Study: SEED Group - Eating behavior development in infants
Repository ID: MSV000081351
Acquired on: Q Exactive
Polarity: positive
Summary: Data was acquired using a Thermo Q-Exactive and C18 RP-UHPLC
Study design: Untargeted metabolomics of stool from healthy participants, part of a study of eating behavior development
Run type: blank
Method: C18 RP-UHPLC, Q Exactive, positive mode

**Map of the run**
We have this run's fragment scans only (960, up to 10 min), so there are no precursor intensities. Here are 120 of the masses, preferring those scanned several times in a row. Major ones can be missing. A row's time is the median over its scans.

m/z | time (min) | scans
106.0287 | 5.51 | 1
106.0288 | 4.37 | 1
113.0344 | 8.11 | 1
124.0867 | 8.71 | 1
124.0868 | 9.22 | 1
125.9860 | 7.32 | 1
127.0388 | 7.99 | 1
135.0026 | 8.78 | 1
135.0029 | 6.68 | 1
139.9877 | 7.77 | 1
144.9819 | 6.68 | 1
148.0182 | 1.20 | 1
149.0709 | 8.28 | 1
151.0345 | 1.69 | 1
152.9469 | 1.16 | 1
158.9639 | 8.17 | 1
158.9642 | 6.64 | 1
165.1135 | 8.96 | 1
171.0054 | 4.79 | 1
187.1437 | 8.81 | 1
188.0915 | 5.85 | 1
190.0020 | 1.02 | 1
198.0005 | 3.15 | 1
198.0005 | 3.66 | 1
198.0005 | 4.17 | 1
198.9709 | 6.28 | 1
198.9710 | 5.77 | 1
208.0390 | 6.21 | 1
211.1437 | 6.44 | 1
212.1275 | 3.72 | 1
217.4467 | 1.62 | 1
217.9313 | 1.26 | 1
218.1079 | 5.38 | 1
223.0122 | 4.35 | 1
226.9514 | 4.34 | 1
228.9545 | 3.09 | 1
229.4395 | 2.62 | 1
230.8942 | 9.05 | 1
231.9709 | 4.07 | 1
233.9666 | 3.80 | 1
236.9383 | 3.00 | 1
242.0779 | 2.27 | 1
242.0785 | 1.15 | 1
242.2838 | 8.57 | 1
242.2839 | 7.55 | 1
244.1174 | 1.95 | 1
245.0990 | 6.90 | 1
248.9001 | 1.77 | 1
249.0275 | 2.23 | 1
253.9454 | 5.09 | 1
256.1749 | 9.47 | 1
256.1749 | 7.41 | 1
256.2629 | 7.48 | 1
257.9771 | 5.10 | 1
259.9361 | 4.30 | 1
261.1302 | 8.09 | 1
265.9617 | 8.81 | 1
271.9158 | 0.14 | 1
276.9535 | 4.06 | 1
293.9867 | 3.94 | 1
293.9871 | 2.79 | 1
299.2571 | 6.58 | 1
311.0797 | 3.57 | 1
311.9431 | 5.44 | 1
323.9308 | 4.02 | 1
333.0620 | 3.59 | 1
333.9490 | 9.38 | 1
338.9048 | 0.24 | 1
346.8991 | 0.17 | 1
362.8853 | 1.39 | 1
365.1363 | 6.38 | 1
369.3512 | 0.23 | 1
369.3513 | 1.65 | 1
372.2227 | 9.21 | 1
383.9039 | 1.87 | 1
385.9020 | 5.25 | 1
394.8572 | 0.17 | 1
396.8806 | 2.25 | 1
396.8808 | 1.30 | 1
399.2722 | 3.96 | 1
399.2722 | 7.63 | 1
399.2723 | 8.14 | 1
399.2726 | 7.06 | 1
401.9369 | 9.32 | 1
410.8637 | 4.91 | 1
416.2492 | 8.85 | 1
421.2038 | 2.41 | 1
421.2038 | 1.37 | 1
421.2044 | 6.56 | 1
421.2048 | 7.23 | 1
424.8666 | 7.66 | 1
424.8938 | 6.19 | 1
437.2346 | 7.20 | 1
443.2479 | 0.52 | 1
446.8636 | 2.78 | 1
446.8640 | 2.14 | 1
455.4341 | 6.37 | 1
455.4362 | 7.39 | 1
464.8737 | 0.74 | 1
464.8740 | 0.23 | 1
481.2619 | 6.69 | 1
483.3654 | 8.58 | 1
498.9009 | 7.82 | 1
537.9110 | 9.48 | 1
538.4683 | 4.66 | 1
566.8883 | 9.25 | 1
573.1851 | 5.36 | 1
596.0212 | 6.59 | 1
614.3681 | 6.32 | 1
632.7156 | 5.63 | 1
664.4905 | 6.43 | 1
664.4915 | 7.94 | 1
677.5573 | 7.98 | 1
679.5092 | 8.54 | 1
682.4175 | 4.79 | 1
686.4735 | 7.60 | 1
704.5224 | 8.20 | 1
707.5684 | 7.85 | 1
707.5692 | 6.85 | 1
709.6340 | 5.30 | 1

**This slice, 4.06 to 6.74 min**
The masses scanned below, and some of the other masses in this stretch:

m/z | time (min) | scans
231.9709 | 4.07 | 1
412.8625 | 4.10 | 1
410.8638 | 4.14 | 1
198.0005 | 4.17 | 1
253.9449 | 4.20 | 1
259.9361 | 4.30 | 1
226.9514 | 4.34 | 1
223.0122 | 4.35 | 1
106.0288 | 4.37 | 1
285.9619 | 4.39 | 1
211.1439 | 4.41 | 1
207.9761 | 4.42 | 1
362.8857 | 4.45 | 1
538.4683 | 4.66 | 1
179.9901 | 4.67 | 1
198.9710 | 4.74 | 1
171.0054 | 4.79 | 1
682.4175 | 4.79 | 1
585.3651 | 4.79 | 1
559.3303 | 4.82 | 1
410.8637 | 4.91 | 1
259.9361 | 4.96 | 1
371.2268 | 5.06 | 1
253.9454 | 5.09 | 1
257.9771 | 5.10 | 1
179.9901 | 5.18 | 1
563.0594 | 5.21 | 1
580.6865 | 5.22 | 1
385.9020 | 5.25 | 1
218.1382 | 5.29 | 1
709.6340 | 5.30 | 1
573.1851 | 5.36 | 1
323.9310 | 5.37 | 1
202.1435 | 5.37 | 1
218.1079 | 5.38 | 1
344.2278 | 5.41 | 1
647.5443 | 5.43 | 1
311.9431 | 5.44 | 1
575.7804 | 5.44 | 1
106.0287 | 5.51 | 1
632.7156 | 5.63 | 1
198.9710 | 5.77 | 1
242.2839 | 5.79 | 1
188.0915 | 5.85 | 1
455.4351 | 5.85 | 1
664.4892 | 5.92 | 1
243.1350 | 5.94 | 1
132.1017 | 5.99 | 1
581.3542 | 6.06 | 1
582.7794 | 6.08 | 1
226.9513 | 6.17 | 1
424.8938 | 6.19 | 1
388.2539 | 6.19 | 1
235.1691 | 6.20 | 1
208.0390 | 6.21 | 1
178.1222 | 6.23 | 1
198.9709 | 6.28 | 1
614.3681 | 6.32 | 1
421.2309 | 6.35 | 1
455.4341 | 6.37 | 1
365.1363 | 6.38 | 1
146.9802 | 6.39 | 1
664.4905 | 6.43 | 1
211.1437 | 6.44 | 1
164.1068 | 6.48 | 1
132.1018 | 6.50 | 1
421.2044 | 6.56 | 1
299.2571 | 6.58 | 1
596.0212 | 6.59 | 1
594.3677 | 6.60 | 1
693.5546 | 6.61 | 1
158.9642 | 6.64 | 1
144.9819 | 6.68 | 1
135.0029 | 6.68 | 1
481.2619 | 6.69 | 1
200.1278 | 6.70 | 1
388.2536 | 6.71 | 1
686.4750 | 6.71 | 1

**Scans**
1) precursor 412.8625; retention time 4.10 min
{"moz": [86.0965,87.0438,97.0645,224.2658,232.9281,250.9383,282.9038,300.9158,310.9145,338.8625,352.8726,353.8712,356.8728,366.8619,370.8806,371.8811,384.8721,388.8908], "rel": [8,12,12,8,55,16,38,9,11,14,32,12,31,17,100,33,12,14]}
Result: Reads as inorganic or metal-containing ion. Confidence 0.65.

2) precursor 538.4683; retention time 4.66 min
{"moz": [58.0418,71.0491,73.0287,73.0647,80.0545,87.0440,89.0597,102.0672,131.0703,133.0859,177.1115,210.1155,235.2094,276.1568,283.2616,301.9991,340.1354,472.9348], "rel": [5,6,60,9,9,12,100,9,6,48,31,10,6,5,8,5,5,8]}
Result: Low-mass fragments fit 133.0859 C6H13O3+, 131.0703 C6H11O3+, 89.0597 C4H9O2+, 87.0440 C4H7O2+, 73.0647 C4H9O+, 73.0287 C3H5O2+, 71.0491 C4H7O+. Possible markers: 133.0859 (polyethylene glycol unit), 89.0597 (polyethylene glycol unit). Formula: undetermined. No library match.

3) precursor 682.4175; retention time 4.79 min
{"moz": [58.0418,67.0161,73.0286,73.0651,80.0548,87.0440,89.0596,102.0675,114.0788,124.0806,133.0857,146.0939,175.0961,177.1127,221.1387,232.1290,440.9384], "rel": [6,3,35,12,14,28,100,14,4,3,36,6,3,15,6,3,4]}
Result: Low-mass fragments fit 89.0596 C4H9O2+, 87.0440 C4H7O2+, 73.0651 C4H9O+, 73.0286 C3H5O2+. Possible markers: 89.0596 (polyethylene glycol unit). Formula: undetermined. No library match.

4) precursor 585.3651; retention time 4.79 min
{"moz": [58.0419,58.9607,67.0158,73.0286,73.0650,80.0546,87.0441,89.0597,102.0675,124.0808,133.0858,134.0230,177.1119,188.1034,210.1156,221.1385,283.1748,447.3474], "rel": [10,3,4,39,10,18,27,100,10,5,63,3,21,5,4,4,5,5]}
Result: Low-mass fragments fit 133.0858 C6H13O3+, 89.0597 C4H9O2+, 87.0441 C4H7O2+, 73.0650 C4H9O+, 73.0286 C3H5O2+. Possible markers: 133.0858 (polyethylene glycol unit), 89.0597 (polyethylene glycol unit). Tentative formulas, best first: C30H54N2O7P+ 0.41. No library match.

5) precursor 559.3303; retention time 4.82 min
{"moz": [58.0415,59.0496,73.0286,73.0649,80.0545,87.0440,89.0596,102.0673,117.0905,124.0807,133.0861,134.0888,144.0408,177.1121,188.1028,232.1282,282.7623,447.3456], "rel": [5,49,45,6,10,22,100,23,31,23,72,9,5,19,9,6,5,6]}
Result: Low-mass fragments fit 133.0861 C6H13O3+, 89.0596 C4H9O2+, 87.0440 C4H7O2+, 73.0649 C4H9O+, 73.0286 C3H5O2+, 59.0496 C3H7O+. Possible markers: 133.0861 (polyethylene glycol unit), 89.0596 (polyethylene glycol unit). Formula: undetermined. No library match.

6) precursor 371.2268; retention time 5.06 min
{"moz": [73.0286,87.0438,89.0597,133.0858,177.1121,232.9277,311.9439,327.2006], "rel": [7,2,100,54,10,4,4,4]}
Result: Octaethylene glycol, OCCOCCOCCOCCOCCOCCOCCOCCO; C16H34O9, [M+H]+. No standard was run. Confidence 0.91.
Peak formulas, by exact mass:
m/z 73.0286 C3H5O2+
m/z 89.0597 C4H9O2+ (piece *CCOCCO)
m/z 133.0858 C6H13O3+ (piece *CCOCCOCCO)
m/z 177.1121 C8H17O4+ (piece *CCOCCOCCOCCO)
Candidates for C16H34O9 [M+H]+, with the chance of each:
Octaethylene glycol, OCCOCCOCCOCCOCCOCCOCCOCCO 0.91
something else 0.09

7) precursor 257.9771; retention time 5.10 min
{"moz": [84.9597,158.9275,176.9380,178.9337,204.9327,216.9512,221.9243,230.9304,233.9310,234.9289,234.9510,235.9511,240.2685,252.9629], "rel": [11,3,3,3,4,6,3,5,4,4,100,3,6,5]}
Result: Reads as inorganic or metal-containing ion. Confidence 0.80.

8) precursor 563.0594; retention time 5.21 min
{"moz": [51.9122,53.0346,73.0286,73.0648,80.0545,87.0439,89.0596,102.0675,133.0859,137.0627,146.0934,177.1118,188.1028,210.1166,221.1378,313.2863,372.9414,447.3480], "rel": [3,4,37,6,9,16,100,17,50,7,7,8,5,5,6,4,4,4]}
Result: Low-mass fragments fit 133.0859 C6H13O3+, 89.0596 C4H9O2+, 87.0439 C4H7O2+, 73.0648 C4H9O+, 73.0286 C3H5O2+. Possible markers: 133.0859 (polyethylene glycol unit), 89.0596 (polyethylene glycol unit). Formula: undetermined. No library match.

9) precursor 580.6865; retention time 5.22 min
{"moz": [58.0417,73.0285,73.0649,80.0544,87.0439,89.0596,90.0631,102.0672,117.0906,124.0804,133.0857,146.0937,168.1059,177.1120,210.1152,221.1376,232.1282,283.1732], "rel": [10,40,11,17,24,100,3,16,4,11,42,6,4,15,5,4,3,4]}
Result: Low-mass fragments fit 89.0596 C4H9O2+, 87.0439 C4H7O2+, 73.0649 C4H9O+, 73.0285 C3H5O2+. Possible markers: 89.0596 (polyethylene glycol unit). Formula: undetermined. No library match.

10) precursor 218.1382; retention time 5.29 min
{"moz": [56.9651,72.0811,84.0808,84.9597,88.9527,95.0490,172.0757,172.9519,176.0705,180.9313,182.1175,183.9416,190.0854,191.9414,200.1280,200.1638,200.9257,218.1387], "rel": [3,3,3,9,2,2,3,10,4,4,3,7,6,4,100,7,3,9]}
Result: Ion formula C10H20NO4+; adduct and structure open. Confidence 1.00.
Peak formulas, by exact mass:
m/z 200.1280 C10H18NO3+
m/z 218.1387 precursor

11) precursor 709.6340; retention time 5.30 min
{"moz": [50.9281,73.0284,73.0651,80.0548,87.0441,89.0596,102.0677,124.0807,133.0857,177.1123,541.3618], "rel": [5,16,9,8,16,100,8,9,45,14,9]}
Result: Ion formula probably C44H85O6+. Confidence 0.52.
Peak formulas, by exact mass:
m/z 73.0284 C3H5O2+
m/z 73.0651 C4H9O+
m/z 87.0441 C4H7O2+

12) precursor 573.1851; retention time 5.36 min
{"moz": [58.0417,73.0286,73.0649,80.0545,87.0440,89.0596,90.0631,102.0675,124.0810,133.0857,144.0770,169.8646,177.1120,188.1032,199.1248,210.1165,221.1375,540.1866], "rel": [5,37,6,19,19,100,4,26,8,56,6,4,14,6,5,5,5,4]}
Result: Low-mass fragments fit 89.0596 C4H9O2+, 87.0440 C4H7O2+, 73.0649 C4H9O+, 73.0286 C3H5O2+. Possible markers: 89.0596 (polyethylene glycol unit). Formula: undetermined. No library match.

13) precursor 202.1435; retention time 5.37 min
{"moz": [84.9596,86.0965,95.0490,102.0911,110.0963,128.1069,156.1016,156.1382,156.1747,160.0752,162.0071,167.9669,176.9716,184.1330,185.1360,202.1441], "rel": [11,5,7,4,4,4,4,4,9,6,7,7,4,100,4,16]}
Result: Ion formula C10H20NO3+; adduct and structure open. Confidence 0.99.
Peak formulas, by exact mass:
m/z 86.0965 C5H12N+
m/z 95.0490 C6H7O+
m/z 184.1330 C10H18NO2+
m/z 202.1441 precursor

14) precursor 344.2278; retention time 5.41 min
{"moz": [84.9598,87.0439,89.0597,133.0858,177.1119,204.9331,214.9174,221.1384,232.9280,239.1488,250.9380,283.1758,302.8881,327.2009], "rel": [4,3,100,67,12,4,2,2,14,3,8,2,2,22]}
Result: heptaethylene glycol, OCCOCCOCCOCCOCCOCCOCCO; C14H30O8, [M+NH4]+. No standard was run. Confidence 0.95.
Peak formulas, by exact mass:
m/z 89.0597 C4H9O2+ (piece *CCOCCO)
m/z 133.0858 C6H13O3+ (piece *CCOCCOCCO)
m/z 177.1119 C8H17O4+ (piece *CCOCCOCCOCCO)
m/z 327.2009 C14H31O8+
Candidates for C14H30O8 [M+NH4]+, with the chance of each:
heptaethylene glycol, OCCOCCOCCOCCOCCOCCOCCO 0.95
something else 0.05

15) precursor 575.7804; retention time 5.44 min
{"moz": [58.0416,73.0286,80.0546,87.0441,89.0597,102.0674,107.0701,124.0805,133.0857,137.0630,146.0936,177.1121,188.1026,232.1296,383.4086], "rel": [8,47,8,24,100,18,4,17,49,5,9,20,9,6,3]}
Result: Low-mass fragments fit 89.0597 C4H9O2+, 87.0441 C4H7O2+, 73.0286 C3H5O2+. Possible markers: 89.0597 (polyethylene glycol unit). Formula: undetermined. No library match.

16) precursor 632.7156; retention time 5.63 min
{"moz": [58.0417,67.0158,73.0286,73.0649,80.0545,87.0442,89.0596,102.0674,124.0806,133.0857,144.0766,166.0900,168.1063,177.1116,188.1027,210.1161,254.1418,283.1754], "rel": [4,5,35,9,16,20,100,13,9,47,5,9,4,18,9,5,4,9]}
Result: Low-mass fragments fit 89.0596 C4H9O2+, 87.0442 C4H7O2+, 73.0649 C4H9O+, 73.0286 C3H5O2+. Possible markers: 89.0596 (polyethylene glycol unit). Formula: undetermined. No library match.

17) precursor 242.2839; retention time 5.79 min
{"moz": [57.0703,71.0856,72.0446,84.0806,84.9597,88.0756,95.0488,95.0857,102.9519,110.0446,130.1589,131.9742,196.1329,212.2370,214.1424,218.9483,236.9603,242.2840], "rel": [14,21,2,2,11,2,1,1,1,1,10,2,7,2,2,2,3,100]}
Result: Ion formula C16H36N+; adduct and structure open. Confidence 1.00. Class: Organonitrogen compounds.
Peak formulas, by exact mass:
m/z 57.0703 C4H9+
m/z 71.0856 C5H11+
m/z 130.1589 C8H20N+
m/z 212.2370 C14H30N+
m/z 242.2840 precursor

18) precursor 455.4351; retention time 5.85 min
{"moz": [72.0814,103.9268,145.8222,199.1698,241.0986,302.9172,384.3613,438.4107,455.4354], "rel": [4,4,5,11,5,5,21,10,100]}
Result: Ion formula probably C31H55N2+. A better scan would help confirm this. Confidence 0.82.
Peak formulas, by exact mass:
m/z 72.0814 C4H10N+
m/z 384.3613 C27H46N+
m/z 438.4107 C31H52N+
m/z 455.4354 precursor

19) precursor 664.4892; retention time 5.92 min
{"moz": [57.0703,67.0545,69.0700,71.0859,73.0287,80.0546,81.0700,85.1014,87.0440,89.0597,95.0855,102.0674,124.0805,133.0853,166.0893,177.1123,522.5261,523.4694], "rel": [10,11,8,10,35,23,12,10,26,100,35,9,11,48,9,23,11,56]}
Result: [M+H]+ of PE 30:0, C35H70NO8P (rule-based lipid annotation).
Peak formulas, by exact mass:
m/z 57.0703 C4H9+
m/z 67.0545 C5H7+
m/z 69.0700 C5H9+
m/z 71.0859 C5H11+
m/z 73.0287 C3H5O2+
m/z 81.0700 C6H9+
m/z 85.1014 C6H13+
m/z 87.0440 C4H7O2+
m/z 95.0855 C7H11+
m/z 522.5261 C34H68NO2+
m/z 523.4694 C33H63O4+

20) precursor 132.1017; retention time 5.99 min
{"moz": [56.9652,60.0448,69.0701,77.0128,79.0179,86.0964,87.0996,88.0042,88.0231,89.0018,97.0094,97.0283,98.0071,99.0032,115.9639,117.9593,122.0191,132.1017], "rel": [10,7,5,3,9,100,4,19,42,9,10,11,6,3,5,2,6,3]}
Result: Likely formula C6H13NO2 ([M+H]+, ion C6H14NO2+). Confidence 0.98. Class: Carboxylic acids and derivatives.
Peak formulas, by exact mass:
m/z 60.0448 C2H6NO+
m/z 69.0701 C5H9+
m/z 86.0964 C5H12N+
m/z 132.1017 precursor
Candidates for C6H13NO2 [M+H]+, with the chance of each:
Leucine, CC(C)CC(N)C(=O)O 0.50
Isoleucine, CCC(C)C(N)C(=O)O 0.08
Norleucine, CCCCC(N)C(=O)O 0.03
something else 0.39

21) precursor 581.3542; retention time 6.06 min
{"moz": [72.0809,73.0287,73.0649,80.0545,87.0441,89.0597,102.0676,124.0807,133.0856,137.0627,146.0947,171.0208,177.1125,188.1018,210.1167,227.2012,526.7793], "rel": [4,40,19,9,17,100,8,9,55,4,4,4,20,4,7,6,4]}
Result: Low-mass fragments fit 89.0597 C4H9O2+, 87.0441 C4H7O2+, 73.0649 C4H9O+, 73.0287 C3H5O2+. Possible markers: 89.0597 (polyethylene glycol unit). Formula: undetermined. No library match.

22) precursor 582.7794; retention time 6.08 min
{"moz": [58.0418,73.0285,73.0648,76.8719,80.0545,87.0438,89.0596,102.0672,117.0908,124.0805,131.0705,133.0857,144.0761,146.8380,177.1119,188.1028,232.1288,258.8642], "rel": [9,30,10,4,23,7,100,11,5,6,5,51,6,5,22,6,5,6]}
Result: Low-mass fragments fit 144.0761 C5H10N3O2+, 89.0596 C4H9O2+, 87.0438 C4H7O2+, 73.0648 C4H9O+, 73.0285 C3H5O2+. Possible markers: 89.0596 (polyethylene glycol unit). Formula: undetermined. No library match.

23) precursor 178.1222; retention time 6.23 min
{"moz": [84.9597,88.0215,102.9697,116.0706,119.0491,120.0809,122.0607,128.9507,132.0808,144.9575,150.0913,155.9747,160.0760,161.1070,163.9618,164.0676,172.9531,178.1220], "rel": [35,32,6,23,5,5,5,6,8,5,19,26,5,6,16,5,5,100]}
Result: Ion formula probably C11H16NO+.

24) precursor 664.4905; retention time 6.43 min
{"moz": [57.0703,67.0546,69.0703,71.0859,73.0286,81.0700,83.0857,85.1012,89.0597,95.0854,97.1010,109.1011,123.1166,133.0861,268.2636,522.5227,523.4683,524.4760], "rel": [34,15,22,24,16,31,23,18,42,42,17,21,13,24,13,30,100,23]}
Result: Fragments are those of a phosphatidylethanolamine. Mass fits PE 30:0, C35H70NO8P, as [M+H]+.
Peak formulas, by exact mass:
m/z 57.0703 C4H9+
m/z 67.0546 C5H7+
m/z 69.0703 C5H9+
m/z 71.0859 C5H11+
m/z 73.0286 C3H5O2+
m/z 81.0700 C6H9+
m/z 83.0857 C6H11+
m/z 85.1012 C6H13+
m/z 95.0854 C7H11+
m/z 97.1010 C7H13+
m/z 109.1011 C8H13+
m/z 123.1166 C9H15+
m/z 268.2636 C17H34NO+
m/z 522.5227 C34H68NO2+

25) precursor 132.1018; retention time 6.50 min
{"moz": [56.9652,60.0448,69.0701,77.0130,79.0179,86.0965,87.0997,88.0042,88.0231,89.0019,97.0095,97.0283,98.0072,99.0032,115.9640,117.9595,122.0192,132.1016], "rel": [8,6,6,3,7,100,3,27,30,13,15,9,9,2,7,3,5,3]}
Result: Likely formula C6H13NO2 ([M+H]+, ion C6H14NO2+). Confidence 0.97.
Peak formulas, by exact mass:
m/z 60.0448 C2H6NO+
m/z 69.0701 C5H9+
m/z 86.0965 C5H12N+
m/z 132.1016 precursor
Candidates for C6H13NO2 [M+H]+, with the chance of each:
Leucine, CC(C)CC(N)C(=O)O 0.49
Isoleucine, CCC(C)C(N)C(=O)O 0.08
Norleucine, CCCCC(N)C(=O)O 0.03
something else 0.40

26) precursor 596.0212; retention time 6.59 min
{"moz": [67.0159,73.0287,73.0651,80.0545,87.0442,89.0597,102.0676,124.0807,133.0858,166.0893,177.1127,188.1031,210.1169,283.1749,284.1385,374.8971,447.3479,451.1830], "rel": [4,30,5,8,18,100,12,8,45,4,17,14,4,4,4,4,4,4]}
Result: Low-mass fragments fit 133.0858 C6H13O3+, 89.0597 C4H9O2+, 87.0442 C4H7O2+, 73.0651 C4H9O+, 73.0287 C3H5O2+. Possible markers: 133.0858 (polyethylene glycol unit), 89.0597 (polyethylene glycol unit). Formula: undetermined. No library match.

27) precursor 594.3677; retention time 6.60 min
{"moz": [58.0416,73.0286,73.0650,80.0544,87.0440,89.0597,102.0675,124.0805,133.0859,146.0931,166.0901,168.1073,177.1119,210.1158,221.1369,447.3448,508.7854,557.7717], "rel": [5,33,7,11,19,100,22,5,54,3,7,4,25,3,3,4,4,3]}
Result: Ion formula probably C25H56NO14+. Confidence 0.51.
Peak formulas, by exact mass:
m/z 73.0286 C3H5O2+
m/z 73.0650 C4H9O+
m/z 87.0440 C4H7O2+
m/z 89.0597 C4H9O2+
m/z 133.0859 C6H13O3+
m/z 177.1119 C8H17O4+
Candidates for C25H52O14 [M+NH4]+, with the chance of each:
OCCOCCOCCOCCOCCOCCOCOCCOCCOCCOCCOCCOCCO (in silico) 0.11
something else 0.89

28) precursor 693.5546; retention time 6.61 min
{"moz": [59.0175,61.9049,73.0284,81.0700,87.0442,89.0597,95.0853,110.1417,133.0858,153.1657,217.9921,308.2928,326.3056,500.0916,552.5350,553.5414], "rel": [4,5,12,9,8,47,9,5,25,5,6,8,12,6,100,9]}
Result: Neutral losses: C2H8NO4P to 552.5350. Low-mass fragments fit 95.0853 C7H11+, 89.0597 C4H9O2+, 87.0442 C4H7O2+, 81.0700 C6H9+, 73.0284 C3H5O2+. Possible markers: 89.0597 (polyethylene glycol unit). Formula: undetermined. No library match.

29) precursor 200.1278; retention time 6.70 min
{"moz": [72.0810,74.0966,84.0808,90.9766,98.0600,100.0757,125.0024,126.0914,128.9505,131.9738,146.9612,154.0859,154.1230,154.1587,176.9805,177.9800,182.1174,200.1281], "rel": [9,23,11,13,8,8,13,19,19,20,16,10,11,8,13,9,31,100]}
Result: Ion formula C10H18NO3+; adduct and structure open. Confidence 0.99.
Peak formulas, by exact mass:
m/z 72.0810 C4H10N+
m/z 74.0966 C4H12N+
m/z 84.0808 C5H10N+
m/z 98.0600 C5H8NO+
m/z 100.0757 C5H10NO+
m/z 126.0914 C7H12NO+
m/z 154.0859 C8H12NO2+
m/z 154.1230 C9H16NO+
m/z 182.1174 C10H16NO2+
m/z 200.1281 precursor

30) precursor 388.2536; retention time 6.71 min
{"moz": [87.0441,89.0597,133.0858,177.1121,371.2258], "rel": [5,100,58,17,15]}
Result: Octaethylene glycol, OCCOCCOCCOCCOCCOCCOCCOCCO; C16H34O9, [M+NH4]+. No standard was run. Confidence 0.90.
Peak formulas, by exact mass:
m/z 87.0441 C4H7O2+
m/z 89.0597 C4H9O2+ (piece *CCOCCO)
m/z 133.0858 C6H13O3+ (piece *CCOCCOCCO)
m/z 177.1121 C8H17O4+ (piece *CCOCCOCCOCCO)
m/z 371.2258 C16H35O9+
Candidates for C16H34O9 [M+NH4]+, with the chance of each:
Octaethylene glycol, OCCOCCOCCOCCOCCOCCOCCOCCO 0.90
something else 0.10

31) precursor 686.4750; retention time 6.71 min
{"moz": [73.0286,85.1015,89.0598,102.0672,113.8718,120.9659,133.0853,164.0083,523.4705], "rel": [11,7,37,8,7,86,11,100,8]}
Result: Low-mass fragments fit 89.0598 C4H9O2+, 85.1015 C6H13+, 73.0286 C3H5O2+. Possible markers: 89.0598 (polyethylene glycol unit). Formula: undetermined. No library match.

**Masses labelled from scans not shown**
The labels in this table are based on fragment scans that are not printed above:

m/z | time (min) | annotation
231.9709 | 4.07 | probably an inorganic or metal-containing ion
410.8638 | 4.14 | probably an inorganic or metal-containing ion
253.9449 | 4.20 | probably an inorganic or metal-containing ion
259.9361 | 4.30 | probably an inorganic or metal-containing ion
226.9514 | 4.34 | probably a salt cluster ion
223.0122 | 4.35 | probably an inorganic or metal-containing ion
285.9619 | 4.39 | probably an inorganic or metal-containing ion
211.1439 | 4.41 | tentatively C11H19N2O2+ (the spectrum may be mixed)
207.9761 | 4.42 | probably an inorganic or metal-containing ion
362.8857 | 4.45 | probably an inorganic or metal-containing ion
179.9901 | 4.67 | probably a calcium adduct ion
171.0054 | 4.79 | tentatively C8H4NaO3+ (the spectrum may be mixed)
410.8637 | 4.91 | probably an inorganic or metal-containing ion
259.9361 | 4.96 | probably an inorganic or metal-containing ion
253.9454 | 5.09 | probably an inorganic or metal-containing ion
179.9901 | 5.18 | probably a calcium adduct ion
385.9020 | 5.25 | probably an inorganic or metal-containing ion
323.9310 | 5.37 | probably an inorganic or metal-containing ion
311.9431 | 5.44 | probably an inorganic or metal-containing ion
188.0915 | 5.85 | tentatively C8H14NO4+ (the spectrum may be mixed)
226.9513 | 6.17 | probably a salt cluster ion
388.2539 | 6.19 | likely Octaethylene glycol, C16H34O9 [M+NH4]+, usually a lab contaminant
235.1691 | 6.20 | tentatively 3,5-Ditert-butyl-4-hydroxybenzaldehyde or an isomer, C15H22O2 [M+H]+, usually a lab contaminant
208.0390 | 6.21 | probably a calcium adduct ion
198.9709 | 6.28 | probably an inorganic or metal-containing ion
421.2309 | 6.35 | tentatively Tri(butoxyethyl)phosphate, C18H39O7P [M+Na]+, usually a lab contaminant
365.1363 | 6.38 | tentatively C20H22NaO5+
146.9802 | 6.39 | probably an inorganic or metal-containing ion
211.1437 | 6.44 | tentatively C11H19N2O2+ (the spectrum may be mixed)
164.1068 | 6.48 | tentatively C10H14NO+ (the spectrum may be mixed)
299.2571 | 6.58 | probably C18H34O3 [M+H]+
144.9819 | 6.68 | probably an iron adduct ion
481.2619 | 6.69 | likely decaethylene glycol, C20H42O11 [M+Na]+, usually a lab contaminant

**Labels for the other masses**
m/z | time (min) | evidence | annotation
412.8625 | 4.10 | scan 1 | probably an inorganic or metal-containing ion
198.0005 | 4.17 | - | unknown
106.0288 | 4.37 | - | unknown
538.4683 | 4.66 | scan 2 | unknown
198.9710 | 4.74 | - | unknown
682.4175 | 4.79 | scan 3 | unknown
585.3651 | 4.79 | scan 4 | unknown
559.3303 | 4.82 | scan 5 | unknown
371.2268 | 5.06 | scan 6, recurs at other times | Octaethylene glycol, C16H34O9 [M+H]+, usually a lab contaminant (perhaps background, or a peak's tail)
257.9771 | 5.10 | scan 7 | probably an inorganic or metal-containing ion
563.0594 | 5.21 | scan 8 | unknown
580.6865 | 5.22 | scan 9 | unknown
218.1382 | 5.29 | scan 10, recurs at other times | C10H20NO4+ (perhaps background, or a peak's tail)
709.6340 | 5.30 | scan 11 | tentatively C44H85O6+
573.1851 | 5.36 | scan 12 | unknown
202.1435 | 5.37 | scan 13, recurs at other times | C10H20NO3+ (perhaps background, or a peak's tail)
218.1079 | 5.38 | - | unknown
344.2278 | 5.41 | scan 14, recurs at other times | heptaethylene glycol, C14H30O8 [M+NH4]+, usually a lab contaminant (perhaps background, or a peak's tail)
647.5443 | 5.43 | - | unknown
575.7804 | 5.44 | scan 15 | unknown
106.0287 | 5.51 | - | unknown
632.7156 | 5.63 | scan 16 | unknown
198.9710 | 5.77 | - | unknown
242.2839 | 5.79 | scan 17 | C16H36N+
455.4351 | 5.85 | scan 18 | tentatively C31H55N2+
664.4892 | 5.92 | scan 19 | PE 30:0, C35H70NO8P [M+H]+
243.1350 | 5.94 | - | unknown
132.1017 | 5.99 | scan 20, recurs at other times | probably C6H13NO2 [M+H]+ (perhaps background, or a peak's tail)
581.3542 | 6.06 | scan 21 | unknown
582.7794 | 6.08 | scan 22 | unknown
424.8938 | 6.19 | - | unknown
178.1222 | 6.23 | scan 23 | tentatively C11H16NO+
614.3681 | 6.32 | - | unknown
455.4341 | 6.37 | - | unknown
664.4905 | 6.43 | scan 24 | PE 30:0, C35H70NO8P [M+H]+
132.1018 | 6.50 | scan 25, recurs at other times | probably C6H13NO2 [M+H]+ (perhaps background, or a peak's tail)
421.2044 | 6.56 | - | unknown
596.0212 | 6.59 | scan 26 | unknown
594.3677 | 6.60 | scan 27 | tentatively C25H56NO14+
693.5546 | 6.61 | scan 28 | unknown
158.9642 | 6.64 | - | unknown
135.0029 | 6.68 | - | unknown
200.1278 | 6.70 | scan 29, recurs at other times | C10H18NO3+ (perhaps background, or a peak's tail)
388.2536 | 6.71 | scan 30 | Octaethylene glycol, C16H34O9 [M+NH4]+, usually a lab contaminant
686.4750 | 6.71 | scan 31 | unknown